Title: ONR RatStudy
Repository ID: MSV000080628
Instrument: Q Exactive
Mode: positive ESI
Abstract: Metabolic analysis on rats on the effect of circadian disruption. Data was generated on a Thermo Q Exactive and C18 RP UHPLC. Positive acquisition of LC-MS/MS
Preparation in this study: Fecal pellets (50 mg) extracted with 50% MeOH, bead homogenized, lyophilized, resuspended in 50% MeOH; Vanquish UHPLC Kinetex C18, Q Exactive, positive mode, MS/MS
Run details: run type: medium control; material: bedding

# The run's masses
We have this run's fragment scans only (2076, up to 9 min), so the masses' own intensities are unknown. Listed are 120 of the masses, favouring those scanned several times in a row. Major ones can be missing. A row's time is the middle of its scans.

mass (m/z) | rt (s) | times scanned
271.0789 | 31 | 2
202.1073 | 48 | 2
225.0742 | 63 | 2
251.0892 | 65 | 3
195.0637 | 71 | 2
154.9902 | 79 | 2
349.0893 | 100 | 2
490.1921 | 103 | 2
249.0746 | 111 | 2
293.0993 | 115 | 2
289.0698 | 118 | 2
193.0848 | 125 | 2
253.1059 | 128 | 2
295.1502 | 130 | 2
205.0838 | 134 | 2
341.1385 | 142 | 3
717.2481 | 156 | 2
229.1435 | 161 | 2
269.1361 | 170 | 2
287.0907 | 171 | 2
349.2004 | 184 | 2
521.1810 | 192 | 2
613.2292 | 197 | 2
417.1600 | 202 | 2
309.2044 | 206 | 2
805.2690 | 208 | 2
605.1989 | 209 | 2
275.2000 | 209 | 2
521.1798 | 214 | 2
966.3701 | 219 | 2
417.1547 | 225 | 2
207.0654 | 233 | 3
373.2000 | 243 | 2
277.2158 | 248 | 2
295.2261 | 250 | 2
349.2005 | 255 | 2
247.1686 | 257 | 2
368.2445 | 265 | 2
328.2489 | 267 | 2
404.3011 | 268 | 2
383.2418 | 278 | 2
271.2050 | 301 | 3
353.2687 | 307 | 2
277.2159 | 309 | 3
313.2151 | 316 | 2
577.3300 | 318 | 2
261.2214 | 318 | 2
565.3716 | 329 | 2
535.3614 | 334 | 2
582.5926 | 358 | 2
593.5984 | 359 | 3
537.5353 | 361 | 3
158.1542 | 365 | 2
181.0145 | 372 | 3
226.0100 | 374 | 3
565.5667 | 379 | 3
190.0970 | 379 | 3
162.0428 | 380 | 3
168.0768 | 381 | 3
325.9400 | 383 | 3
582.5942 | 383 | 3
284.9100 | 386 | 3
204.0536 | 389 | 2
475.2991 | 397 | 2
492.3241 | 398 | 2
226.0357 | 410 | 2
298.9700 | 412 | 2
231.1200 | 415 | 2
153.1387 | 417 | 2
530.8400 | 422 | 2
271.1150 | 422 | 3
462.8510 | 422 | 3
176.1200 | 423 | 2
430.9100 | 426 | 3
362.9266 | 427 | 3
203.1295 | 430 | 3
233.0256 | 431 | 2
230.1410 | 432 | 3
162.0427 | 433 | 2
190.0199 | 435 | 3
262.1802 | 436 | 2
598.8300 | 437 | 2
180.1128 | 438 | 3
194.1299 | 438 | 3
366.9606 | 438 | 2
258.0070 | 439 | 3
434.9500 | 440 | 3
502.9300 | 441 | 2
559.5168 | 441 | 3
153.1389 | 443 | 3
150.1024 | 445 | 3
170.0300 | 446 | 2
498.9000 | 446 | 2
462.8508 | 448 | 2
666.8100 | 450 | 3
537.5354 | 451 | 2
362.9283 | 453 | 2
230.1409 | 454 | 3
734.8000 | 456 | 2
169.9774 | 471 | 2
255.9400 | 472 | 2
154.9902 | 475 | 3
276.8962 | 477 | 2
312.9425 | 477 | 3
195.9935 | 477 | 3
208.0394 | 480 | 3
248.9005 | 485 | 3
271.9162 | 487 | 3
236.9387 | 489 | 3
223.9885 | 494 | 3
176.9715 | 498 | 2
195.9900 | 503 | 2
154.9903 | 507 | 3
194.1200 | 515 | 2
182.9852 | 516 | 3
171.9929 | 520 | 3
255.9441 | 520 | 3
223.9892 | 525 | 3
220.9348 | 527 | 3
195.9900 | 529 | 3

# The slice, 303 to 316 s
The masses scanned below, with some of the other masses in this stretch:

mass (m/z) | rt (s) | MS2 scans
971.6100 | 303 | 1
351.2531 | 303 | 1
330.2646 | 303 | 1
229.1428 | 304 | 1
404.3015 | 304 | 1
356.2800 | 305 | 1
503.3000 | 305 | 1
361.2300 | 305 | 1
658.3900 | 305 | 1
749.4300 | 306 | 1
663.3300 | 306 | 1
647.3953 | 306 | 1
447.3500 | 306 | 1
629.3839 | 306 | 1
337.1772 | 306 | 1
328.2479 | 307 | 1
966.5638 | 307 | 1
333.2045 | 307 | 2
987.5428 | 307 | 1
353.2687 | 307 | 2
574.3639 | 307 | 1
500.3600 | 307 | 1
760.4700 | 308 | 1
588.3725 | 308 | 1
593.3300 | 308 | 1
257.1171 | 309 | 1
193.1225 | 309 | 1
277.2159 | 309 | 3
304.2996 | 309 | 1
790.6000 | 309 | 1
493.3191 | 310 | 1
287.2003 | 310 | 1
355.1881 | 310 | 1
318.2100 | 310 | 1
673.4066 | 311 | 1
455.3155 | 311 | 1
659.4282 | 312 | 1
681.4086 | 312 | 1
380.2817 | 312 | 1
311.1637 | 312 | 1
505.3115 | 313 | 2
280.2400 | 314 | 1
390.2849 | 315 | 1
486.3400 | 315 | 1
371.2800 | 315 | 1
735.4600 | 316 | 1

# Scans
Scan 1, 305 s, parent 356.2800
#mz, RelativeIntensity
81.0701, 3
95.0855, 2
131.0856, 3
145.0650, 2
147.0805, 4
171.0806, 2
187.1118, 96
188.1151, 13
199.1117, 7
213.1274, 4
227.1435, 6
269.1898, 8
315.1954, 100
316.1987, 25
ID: Ion formula probably C20H38NO4+. This scan alone may not settle the call. Some main peaks are unassigned, so the spectrum may be mixed.

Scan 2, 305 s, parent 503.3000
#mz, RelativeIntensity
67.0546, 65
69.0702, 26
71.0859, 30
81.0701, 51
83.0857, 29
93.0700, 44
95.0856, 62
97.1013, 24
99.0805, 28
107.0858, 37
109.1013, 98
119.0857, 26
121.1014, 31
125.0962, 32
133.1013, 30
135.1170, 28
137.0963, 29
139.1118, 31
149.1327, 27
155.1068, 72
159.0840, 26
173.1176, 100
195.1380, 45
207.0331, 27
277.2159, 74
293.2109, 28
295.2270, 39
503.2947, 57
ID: Fragments with one fitting formula: 149.1327 C11H17+, 135.1170 C10H15+, 133.1013 C10H13+, 121.1014 C9H13+, 119.0857 C9H11+, 109.1013 C8H13+, 107.0858 C8H11+, 97.1013 C7H13+, 95.0856 C7H11+, 93.0700 C7H9+, 83.0857 C6H11+, 81.0701 C6H9+, 71.0859 C5H11+, 69.0702 C5H9+, 67.0546 C5H7+.

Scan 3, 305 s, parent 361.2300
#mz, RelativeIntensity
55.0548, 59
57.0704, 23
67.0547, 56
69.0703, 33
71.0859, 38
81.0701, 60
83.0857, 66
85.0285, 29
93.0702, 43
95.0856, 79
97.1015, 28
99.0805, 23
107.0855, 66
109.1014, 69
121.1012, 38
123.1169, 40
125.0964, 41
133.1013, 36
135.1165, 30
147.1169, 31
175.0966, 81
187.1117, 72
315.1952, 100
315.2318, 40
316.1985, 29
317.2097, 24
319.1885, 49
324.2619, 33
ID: Fragments with one fitting formula: 147.1169 C11H15+, 135.1165 C10H15+, 133.1013 C10H13+, 123.1169 C9H15+, 121.1012 C9H13+, 109.1014 C8H13+, 107.0855 C8H11+, 97.1015 C7H13+, 95.0856 C7H11+, 93.0702 C7H9+, 85.0285 C4H5O2+, 83.0857 C6H11+, 81.0701 C6H9+, 71.0859 C5H11+, 69.0703 C5H9+, 67.0547 C5H7+, 57.0704 C4H9+, 55.0548 C4H7+.

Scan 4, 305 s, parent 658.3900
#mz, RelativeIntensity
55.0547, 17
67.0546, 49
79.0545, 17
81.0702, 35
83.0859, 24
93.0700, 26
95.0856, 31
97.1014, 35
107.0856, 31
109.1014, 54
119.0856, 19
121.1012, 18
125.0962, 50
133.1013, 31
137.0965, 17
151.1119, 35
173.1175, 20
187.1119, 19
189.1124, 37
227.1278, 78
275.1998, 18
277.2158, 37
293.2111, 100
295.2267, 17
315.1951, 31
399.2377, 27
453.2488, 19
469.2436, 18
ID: Fragments with one fitting formula: 133.1013 C10H13+, 121.1012 C9H13+, 119.0856 C9H11+, 109.1014 C8H13+, 107.0856 C8H11+, 97.1014 C7H13+, 95.0856 C7H11+, 93.0700 C7H9+, 83.0859 C6H11+, 81.0702 C6H9+, 79.0545 C6H7+, 67.0546 C5H7+, 55.0547 C4H7+. Tentative formulas, best first: C44H52NO4+ 0.09.

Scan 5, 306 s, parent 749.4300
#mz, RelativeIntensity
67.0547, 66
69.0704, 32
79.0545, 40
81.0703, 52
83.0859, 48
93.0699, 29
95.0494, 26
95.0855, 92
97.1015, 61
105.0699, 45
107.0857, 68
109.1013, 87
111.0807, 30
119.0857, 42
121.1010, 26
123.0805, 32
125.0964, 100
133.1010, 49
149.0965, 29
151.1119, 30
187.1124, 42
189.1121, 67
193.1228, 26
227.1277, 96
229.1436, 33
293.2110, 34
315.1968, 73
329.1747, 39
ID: Fragments with one fitting formula: 133.1010 C10H13+, 121.1010 C9H13+, 119.0857 C9H11+, 109.1013 C8H13+, 107.0857 C8H11+, 105.0699 C8H9+, 97.1015 C7H13+, 95.0855 C7H11+, 93.0699 C7H9+, 83.0859 C6H11+, 81.0703 C6H9+, 79.0545 C6H7+, 69.0704 C5H9+, 67.0547 C5H7+. Tentative formulas, best first: C37H65O15+ 0.20.

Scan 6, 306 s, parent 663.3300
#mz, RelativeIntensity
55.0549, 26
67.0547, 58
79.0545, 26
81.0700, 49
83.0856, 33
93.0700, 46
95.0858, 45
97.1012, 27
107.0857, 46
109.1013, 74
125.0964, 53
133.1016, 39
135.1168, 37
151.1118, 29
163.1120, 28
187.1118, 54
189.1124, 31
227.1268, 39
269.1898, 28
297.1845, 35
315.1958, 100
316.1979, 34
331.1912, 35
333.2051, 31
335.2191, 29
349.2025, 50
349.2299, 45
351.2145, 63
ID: Fragments with one fitting formula: 135.1168 C10H15+, 133.1016 C10H13+, 109.1013 C8H13+, 107.0857 C8H11+, 97.1012 C7H13+, 95.0858 C7H11+, 93.0700 C7H9+, 83.0856 C6H11+, 81.0700 C6H9+, 79.0545 C6H7+, 67.0547 C5H7+, 55.0549 C4H7+.

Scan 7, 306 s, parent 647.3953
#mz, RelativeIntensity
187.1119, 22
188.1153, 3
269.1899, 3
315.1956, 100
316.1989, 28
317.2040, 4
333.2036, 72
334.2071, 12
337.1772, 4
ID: Ion formula probably C40H55O7+. This ion alone may not settle the call.
Fragment ions:
187.1119 = C13H15O+
315.1956 = C20H27O3+

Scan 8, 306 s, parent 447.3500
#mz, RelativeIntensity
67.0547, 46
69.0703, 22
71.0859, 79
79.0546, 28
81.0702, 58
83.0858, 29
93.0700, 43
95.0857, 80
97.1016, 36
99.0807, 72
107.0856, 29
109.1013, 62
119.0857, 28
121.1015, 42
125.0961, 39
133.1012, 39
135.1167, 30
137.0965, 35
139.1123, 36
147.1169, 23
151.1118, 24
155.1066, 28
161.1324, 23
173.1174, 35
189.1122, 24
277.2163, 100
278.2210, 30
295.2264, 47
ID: Ion formula probably C28H47O4+. This scan alone may not settle the call.
Fragment ions:
67.0547 = C5H7+
69.0703 = C5H9+
71.0859 = C5H11+
79.0546 = C6H7+
81.0702 = C6H9+
83.0858 = C6H11+
93.0700 = C7H9+
95.0857 = C7H11+
97.1016 = C7H13+
99.0807 = C6H11O+
107.0856 = C8H11+
109.1013 = C8H13+
119.0857 = C9H11+
121.1015 = C9H13+
125.0961 = C8H13O+
133.1012 = C10H13+
135.1167 = C10H15+
137.0965 = C9H13O+
139.1123 = C9H15O+
147.1169 = C11H15+
151.1118 = C10H15O+
155.1066 = C9H15O2+
161.1324 = C12H17+
173.1174 = C9H17O3+
189.1122 = C9H17O4+
277.2163 = C18H29O2+ (C10H18O2 lost)
295.2264 = C18H31O3+ (C10H16O lost)

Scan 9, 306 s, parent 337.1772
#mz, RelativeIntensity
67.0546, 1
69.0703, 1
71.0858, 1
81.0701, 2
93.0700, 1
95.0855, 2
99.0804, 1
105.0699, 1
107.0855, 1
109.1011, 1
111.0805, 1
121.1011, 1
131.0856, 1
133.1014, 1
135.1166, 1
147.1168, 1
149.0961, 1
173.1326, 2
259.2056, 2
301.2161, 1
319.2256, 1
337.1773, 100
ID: Ion C20H26NaO3+, likely [M+Na]+ of C20H26O3; structure open.
Fragment ions:
67.0546 = C5H7+
69.0703 = C5H9+
71.0858 = C5H11+
81.0701 = C6H9+
93.0700 = C7H9+
95.0855 = C7H11+
99.0804 = C6H11O+
105.0699 = C8H9+
107.0855 = C8H11+
109.1011 = C8H13+
111.0805 = C7H11O+
121.1011 = C9H13+
131.0856 = C10H11+
133.1014 = C10H13+
135.1166 = C10H15+
147.1168 = C11H15+ (C9H11NaO3 lost)
149.0961 = C10H13O+ (C10H13NaO2 lost)
173.1326 = C13H17+ (C7H9NaO3 lost)
337.1773 = precursor

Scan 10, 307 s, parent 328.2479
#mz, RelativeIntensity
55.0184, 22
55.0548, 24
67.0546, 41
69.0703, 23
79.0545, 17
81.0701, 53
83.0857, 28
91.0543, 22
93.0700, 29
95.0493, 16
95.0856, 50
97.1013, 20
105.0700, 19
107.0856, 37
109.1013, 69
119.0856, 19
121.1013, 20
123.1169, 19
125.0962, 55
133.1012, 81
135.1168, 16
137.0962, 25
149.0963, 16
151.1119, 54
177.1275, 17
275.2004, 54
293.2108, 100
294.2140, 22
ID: Ion C18H34NO4+, likely [M+NH4]+ of C18H30O4; structure open.
Fragment ions:
55.0184 = C3H3O+
55.0548 = C4H7+
67.0546 = C5H7+
69.0703 = C5H9+
79.0545 = C6H7+
81.0701 = C6H9+
83.0857 = C6H11+
91.0543 = C7H7+
93.0700 = C7H9+
95.0493 = C6H7O+
95.0856 = C7H11+
97.1013 = C7H13+
105.0700 = C8H9+
107.0856 = C8H11+
109.1013 = C8H13+
119.0856 = C9H11+
121.1013 = C9H13+
123.1169 = C9H15+
125.0962 = C8H13O+
133.1012 = C10H13+
135.1168 = C10H15+ (C8H19NO4 lost)
137.0962 = C9H13O+ (C9H21NO3 lost)
149.0963 = C10H13O+
151.1119 = C10H15O+ (C8H19NO3 lost)
177.1275 = C12H17O+
275.2004 = C18H27O2+ (2 H2O + NH3 lost)
293.2108 = C18H29O3+ (H2O + NH3 lost)

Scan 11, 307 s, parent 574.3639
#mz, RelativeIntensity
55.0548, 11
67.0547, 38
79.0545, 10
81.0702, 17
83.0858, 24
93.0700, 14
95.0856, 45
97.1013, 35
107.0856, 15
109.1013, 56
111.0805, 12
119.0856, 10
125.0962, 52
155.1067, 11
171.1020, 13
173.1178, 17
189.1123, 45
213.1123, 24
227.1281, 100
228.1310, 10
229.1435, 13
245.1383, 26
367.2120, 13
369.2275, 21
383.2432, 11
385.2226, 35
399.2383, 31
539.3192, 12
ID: Fragments with one fitting formula: 119.0856 C9H11+, 109.1013 C8H13+, 107.0856 C8H11+, 97.1013 C7H13+, 95.0856 C7H11+, 93.0700 C7H9+, 83.0858 C6H11+, 81.0702 C6H9+, 79.0545 C6H7+, 67.0547 C5H7+, 55.0548 C4H7+.

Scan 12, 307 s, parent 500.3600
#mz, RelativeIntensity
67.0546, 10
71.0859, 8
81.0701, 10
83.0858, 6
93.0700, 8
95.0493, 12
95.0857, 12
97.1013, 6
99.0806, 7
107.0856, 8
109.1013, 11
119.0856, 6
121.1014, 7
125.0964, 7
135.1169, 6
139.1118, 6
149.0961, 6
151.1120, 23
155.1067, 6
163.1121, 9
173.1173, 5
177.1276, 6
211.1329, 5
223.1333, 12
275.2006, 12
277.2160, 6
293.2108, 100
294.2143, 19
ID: Ion formula probably C27H50NO7+.
Fragment ions:
67.0546 = C5H7+
71.0859 = C5H11+
81.0701 = C6H9+
83.0858 = C6H11+
93.0700 = C7H9+
95.0493 = C6H7O+
95.0857 = C7H11+
97.1013 = C7H13+
99.0806 = C6H11O+
107.0856 = C8H11+
109.1013 = C8H13+
119.0856 = C9H11+
121.1014 = C9H13+
125.0964 = C8H13O+
135.1169 = C10H15+
139.1118 = C9H15O+
149.0961 = C10H13O+
151.1120 = C10H15O+
155.1067 = C9H15O2+
163.1121 = C11H15O+
173.1173 = C9H17O3+
177.1276 = C12H17O+
211.1329 = C12H19O3+
223.1333 = C13H19O3+
277.2160 = C18H29O2+
293.2108 = C18H29O3+

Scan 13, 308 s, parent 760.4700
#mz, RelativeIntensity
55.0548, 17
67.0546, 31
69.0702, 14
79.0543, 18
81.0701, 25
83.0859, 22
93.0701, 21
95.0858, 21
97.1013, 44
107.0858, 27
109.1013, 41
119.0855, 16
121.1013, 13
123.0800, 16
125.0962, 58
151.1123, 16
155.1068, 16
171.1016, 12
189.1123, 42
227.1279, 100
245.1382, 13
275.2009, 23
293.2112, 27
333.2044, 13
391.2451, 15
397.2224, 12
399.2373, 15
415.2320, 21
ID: Fragments with one fitting formula: 151.1123 C10H15O+, 121.1013 C9H13+, 119.0855 C9H11+, 109.1013 C8H13+, 107.0858 C8H11+, 97.1013 C7H13+, 95.0858 C7H11+, 93.0701 C7H9+, 83.0859 C6H11+, 81.0701 C6H9+, 79.0543 C6H7+, 69.0702 C5H9+, 67.0546 C5H7+, 55.0548 C4H7+.

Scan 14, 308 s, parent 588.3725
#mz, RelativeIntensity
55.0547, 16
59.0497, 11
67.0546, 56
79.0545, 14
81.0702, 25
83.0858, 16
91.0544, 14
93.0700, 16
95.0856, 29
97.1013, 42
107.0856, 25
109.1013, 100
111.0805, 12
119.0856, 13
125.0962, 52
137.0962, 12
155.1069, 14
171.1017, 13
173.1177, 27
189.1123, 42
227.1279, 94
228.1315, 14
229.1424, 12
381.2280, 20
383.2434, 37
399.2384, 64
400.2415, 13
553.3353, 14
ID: Ion formula probably C30H54NO10+.
Fragment ions:
55.0547 = C4H7+
59.0497 = C3H7O+
67.0546 = C5H7+
79.0545 = C6H7+
81.0702 = C6H9+
83.0858 = C6H11+
91.0544 = C7H7+
93.0700 = C7H9+
95.0856 = C7H11+
97.1013 = C7H13+
107.0856 = C8H11+
109.1013 = C8H13+
111.0805 = C7H11O+
119.0856 = C9H11+
125.0962 = C8H13O+
137.0962 = C9H13O+
155.1069 = C9H15O2+
171.1017 = C9H15O3+
173.1177 = C9H17O3+
189.1123 = C9H17O4+
227.1279 = C12H19O4+
229.1424 = C12H21O4+
381.2280 = C21H33O6+
383.2434 = C21H35O6+
399.2384 = C21H35O7+ (C9H19NO3 lost)
553.3353 = C30H49O9+ (H2O + NH3 lost)

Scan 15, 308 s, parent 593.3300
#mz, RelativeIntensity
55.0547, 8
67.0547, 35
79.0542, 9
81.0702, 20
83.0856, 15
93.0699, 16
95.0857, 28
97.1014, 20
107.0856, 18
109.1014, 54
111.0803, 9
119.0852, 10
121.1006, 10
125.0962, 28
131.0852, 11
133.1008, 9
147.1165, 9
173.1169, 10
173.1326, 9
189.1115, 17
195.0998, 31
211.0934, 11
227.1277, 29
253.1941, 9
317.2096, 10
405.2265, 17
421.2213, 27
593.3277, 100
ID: Ion formula probably C30H50NaO10+.
Fragment ions:
55.0547 = C4H7+
67.0547 = C5H7+
79.0542 = C6H7+
81.0702 = C6H9+
83.0856 = C6H11+
93.0699 = C7H9+
95.0857 = C7H11+
97.1014 = C7H13+
107.0856 = C8H11+
109.1014 = C8H13+
111.0803 = C7H11O+
119.0852 = C9H11+
121.1006 = C9H13+
125.0962 = C8H13O+
131.0852 = C10H11+
133.1008 = C10H13+
147.1165 = C11H15+
173.1169 = C9H17O3+
173.1326 = C13H17+
189.1115 = C9H17O4+
195.0998 = C9H16NaO3+
211.0934 = C9H16NaO4+
227.1277 = C12H19O4+
593.3277 = precursor

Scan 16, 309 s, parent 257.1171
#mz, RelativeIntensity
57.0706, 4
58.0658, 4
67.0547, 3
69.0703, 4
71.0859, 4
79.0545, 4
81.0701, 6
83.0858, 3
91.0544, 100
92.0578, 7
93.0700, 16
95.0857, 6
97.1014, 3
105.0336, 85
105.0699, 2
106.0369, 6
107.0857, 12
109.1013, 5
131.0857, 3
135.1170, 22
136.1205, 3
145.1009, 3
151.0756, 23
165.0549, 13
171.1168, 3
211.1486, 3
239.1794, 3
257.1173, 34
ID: Ion C16H17O3+, likely [M+H]+ of C16H16O3; structure open.
Fragment ions:
71.0859 = C5H11+ (C11H6O3 lost)
79.0545 = C6H7+ (C10H10O3 lost)
81.0701 = C6H9+ (C10H8O3 lost)
91.0544 = C7H7+ (C9H10O3 lost)
93.0700 = C7H9+ (C9H8O3 lost)
95.0857 = C7H11+ (C9H6O3 lost)
105.0336 = C7H5O+ (C9H12O2 lost)
107.0857 = C8H11+ (C8H6O3 lost)
109.1013 = C8H13+ (C8H4O3 lost)
151.0756 = C9H11O2+ (C7H6O lost)
165.0549 = C9H9O3+ (C7H8 lost)
257.1173 = precursor

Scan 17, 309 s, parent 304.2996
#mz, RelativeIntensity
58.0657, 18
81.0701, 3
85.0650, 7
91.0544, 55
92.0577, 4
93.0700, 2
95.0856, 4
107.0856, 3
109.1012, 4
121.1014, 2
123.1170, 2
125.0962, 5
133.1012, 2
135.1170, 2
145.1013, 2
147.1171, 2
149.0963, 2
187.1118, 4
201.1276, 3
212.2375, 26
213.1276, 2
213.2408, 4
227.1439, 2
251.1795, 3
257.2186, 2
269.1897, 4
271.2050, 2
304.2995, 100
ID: [M]+ of C21H38N; a weak lead is Benzododecinium, CCCCCCCCCCCC[N+](C)(C)Cc1ccccc1 or something close to it.
Fragment ions:
58.0657 = C3H8N+
81.0701 = C6H9+
91.0544 = C7H7+
95.0856 = C7H11+
107.0856 = C8H11+ (C13H27N lost)
109.1012 = C8H13+ (C13H25N lost)
121.1014 = C9H13+ (C12H25N lost)
123.1170 = C9H15+ (C12H23N lost)
212.2375 = C14H30N+ (C7H8 lost)
304.2995 = precursor

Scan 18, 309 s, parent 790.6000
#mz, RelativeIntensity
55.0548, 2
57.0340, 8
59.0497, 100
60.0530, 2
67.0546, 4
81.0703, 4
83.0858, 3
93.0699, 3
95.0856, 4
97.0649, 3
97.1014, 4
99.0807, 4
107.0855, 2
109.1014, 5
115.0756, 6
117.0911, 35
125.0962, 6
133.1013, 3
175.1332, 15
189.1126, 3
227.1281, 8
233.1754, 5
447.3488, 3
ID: Fragments with one fitting formula: 109.1014 C8H13+, 59.0497 C3H7O+, 57.0340 C3H5O+.

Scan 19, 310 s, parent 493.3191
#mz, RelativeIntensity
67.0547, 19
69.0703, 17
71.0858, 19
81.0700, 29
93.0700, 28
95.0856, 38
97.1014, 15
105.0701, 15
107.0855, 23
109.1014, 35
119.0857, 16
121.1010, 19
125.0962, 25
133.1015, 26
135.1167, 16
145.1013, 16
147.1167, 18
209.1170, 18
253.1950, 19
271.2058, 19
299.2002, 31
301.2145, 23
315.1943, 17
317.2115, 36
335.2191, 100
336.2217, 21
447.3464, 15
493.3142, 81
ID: Fragments with one fitting formula: 147.1167 C11H15+, 145.1013 C11H13+, 135.1167 C10H15+, 133.1015 C10H13+, 121.1010 C9H13+, 119.0857 C9H11+, 109.1014 C8H13+, 107.0855 C8H11+, 105.0701 C8H9+, 97.1014 C7H13+, 95.0856 C7H11+, 93.0700 C7H9+, 81.0700 C6H9+, 71.0858 C5H11+, 69.0703 C5H9+, 67.0547 C5H7+.

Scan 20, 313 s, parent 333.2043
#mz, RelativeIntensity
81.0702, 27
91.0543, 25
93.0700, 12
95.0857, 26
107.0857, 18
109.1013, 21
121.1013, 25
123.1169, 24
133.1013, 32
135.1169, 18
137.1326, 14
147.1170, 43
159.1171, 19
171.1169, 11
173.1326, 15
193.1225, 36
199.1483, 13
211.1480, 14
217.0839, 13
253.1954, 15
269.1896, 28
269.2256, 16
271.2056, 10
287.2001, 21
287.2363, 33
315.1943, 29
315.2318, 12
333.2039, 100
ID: Ion formula probably C20H29O4+. This scan alone may not settle the call.
Candidates for C20H28O4 [M+H]+, with the chance of each:
Gibberellin A12, C=C1CC23CC1CCC2C1(C)CCCC(C)(C(=O)O)C1C3C(=O)O, p=0.32
pinusolidic acid, C=C1CCC2C(C)(C(=O)O)CCCC2(C)C1CCC1=CCOC1=O, p=0.08
C=C1C(=O)C23CCC4C(C)(C(=O)O)CCCC4(C)C2CCC1(O)C3, p=0.06
CC12CCC3C4(C)CCCC5(C)C(=O)OC(C54)C(O)C3(CC1=O)C2, p=0.03
not listed, p=0.51
Fragment ions:
81.0702 = C6H9+
91.0543 = C7H7+
93.0700 = C7H9+
95.0857 = C7H11+
107.0857 = C8H11+
109.1013 = C8H13+
121.1013 = C9H13+
123.1169 = C9H15+
133.1013 = C10H13+
135.1169 = C10H15+ (C10H14O4 lost)
137.1326 = C10H17+ (C10H12O4 lost)
147.1170 = C11H15+ (C9H14O4 lost)
159.1171 = C12H15+ (C8H14O4 lost)
171.1169 = C13H15+ (C7H14O4 lost)
173.1326 = C13H17+ (C7H12O4 lost)
193.1225 = C12H17O2+ (C8H12O2 lost)
199.1483 = C15H19+ (C5H10O4 lost)
211.1480 = C16H19+ (C4H10O4 lost)
253.1954 = C19H25+ (CH4O4 lost)
269.1896 = C19H25O+ (CH2O2 + H2O lost)
271.2056 = C19H27O+ (CH2O3 lost)
287.2001 = C19H27O2+ (CH2O2 lost)
315.1943 = C20H27O3+ (H2O lost)
333.2039 = precursor

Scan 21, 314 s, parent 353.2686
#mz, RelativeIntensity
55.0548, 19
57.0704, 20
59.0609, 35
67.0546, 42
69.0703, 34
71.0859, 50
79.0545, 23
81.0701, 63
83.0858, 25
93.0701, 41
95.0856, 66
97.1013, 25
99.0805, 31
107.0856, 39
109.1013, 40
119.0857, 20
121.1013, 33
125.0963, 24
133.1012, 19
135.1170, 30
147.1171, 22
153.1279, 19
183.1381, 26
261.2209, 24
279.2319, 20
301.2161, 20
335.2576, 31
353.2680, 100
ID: The ion is C21H37O4+.
Fragment ions:
55.0548 = C4H7+
57.0704 = C4H9+
67.0546 = C5H7+
69.0703 = C5H9+
71.0859 = C5H11+
79.0545 = C6H7+
81.0701 = C6H9+
83.0858 = C6H11+
93.0701 = C7H9+
95.0856 = C7H11+
97.1013 = C7H13+
99.0805 = C6H11O+
107.0856 = C8H11+
109.1013 = C8H13+
119.0857 = C9H11+
121.1013 = C9H13+
125.0963 = C8H13O+
133.1012 = C10H13+
135.1170 = C10H15+
147.1171 = C11H15+
153.1279 = C10H17O+
183.1381 = C11H19O2+ (C10H18O2 lost)
261.2209 = C18H29O+ (C3H8O3 lost)
279.2319 = C18H31O2+ (C3H6O2 lost)
301.2161 = C20H29O2+
335.2576 = C21H35O3+ (H2O lost)
353.2680 = precursor

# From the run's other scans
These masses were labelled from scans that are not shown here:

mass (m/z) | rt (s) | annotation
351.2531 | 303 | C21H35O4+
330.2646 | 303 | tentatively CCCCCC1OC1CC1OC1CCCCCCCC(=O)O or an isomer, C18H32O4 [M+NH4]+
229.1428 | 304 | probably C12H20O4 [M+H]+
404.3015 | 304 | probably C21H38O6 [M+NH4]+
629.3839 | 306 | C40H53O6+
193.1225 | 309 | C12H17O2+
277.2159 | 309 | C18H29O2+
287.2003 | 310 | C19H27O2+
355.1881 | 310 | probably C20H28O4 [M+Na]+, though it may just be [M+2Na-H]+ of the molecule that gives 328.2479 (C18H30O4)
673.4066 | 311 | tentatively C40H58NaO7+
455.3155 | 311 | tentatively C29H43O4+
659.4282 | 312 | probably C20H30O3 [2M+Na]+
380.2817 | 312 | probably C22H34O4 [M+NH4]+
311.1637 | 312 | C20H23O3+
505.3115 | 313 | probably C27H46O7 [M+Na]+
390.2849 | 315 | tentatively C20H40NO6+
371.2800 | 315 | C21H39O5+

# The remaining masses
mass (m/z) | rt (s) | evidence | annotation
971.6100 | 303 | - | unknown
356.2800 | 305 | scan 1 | tentatively C20H38NO4+ (the spectrum may be mixed)
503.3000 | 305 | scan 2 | unknown
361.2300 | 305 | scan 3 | unknown
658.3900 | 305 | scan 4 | unknown
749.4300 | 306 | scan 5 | unknown
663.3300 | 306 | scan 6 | unknown
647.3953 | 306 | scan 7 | tentatively C40H55O7+
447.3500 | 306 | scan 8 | tentatively C28H47O4+
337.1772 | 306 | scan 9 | probably C20H26O3 [M+Na]+
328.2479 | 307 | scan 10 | probably C18H30O4 [M+NH4]+
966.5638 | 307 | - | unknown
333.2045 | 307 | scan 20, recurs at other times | tentatively C20H29O4+ (perhaps background, or a peak's tail)
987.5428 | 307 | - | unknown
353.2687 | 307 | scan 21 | C21H37O4+
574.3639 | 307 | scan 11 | unknown
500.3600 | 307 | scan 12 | tentatively C27H50NO7+
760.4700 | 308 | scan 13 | unknown
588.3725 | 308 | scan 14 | tentatively C30H54NO10+
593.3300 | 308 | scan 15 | tentatively C30H50NaO10+
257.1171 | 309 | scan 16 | probably C16H16O3 [M+H]+
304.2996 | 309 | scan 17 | tentatively Benzododecinium or an isomer, C21H38N [M]+, usually a lab contaminant
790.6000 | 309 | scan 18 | unknown
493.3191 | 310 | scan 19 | unknown
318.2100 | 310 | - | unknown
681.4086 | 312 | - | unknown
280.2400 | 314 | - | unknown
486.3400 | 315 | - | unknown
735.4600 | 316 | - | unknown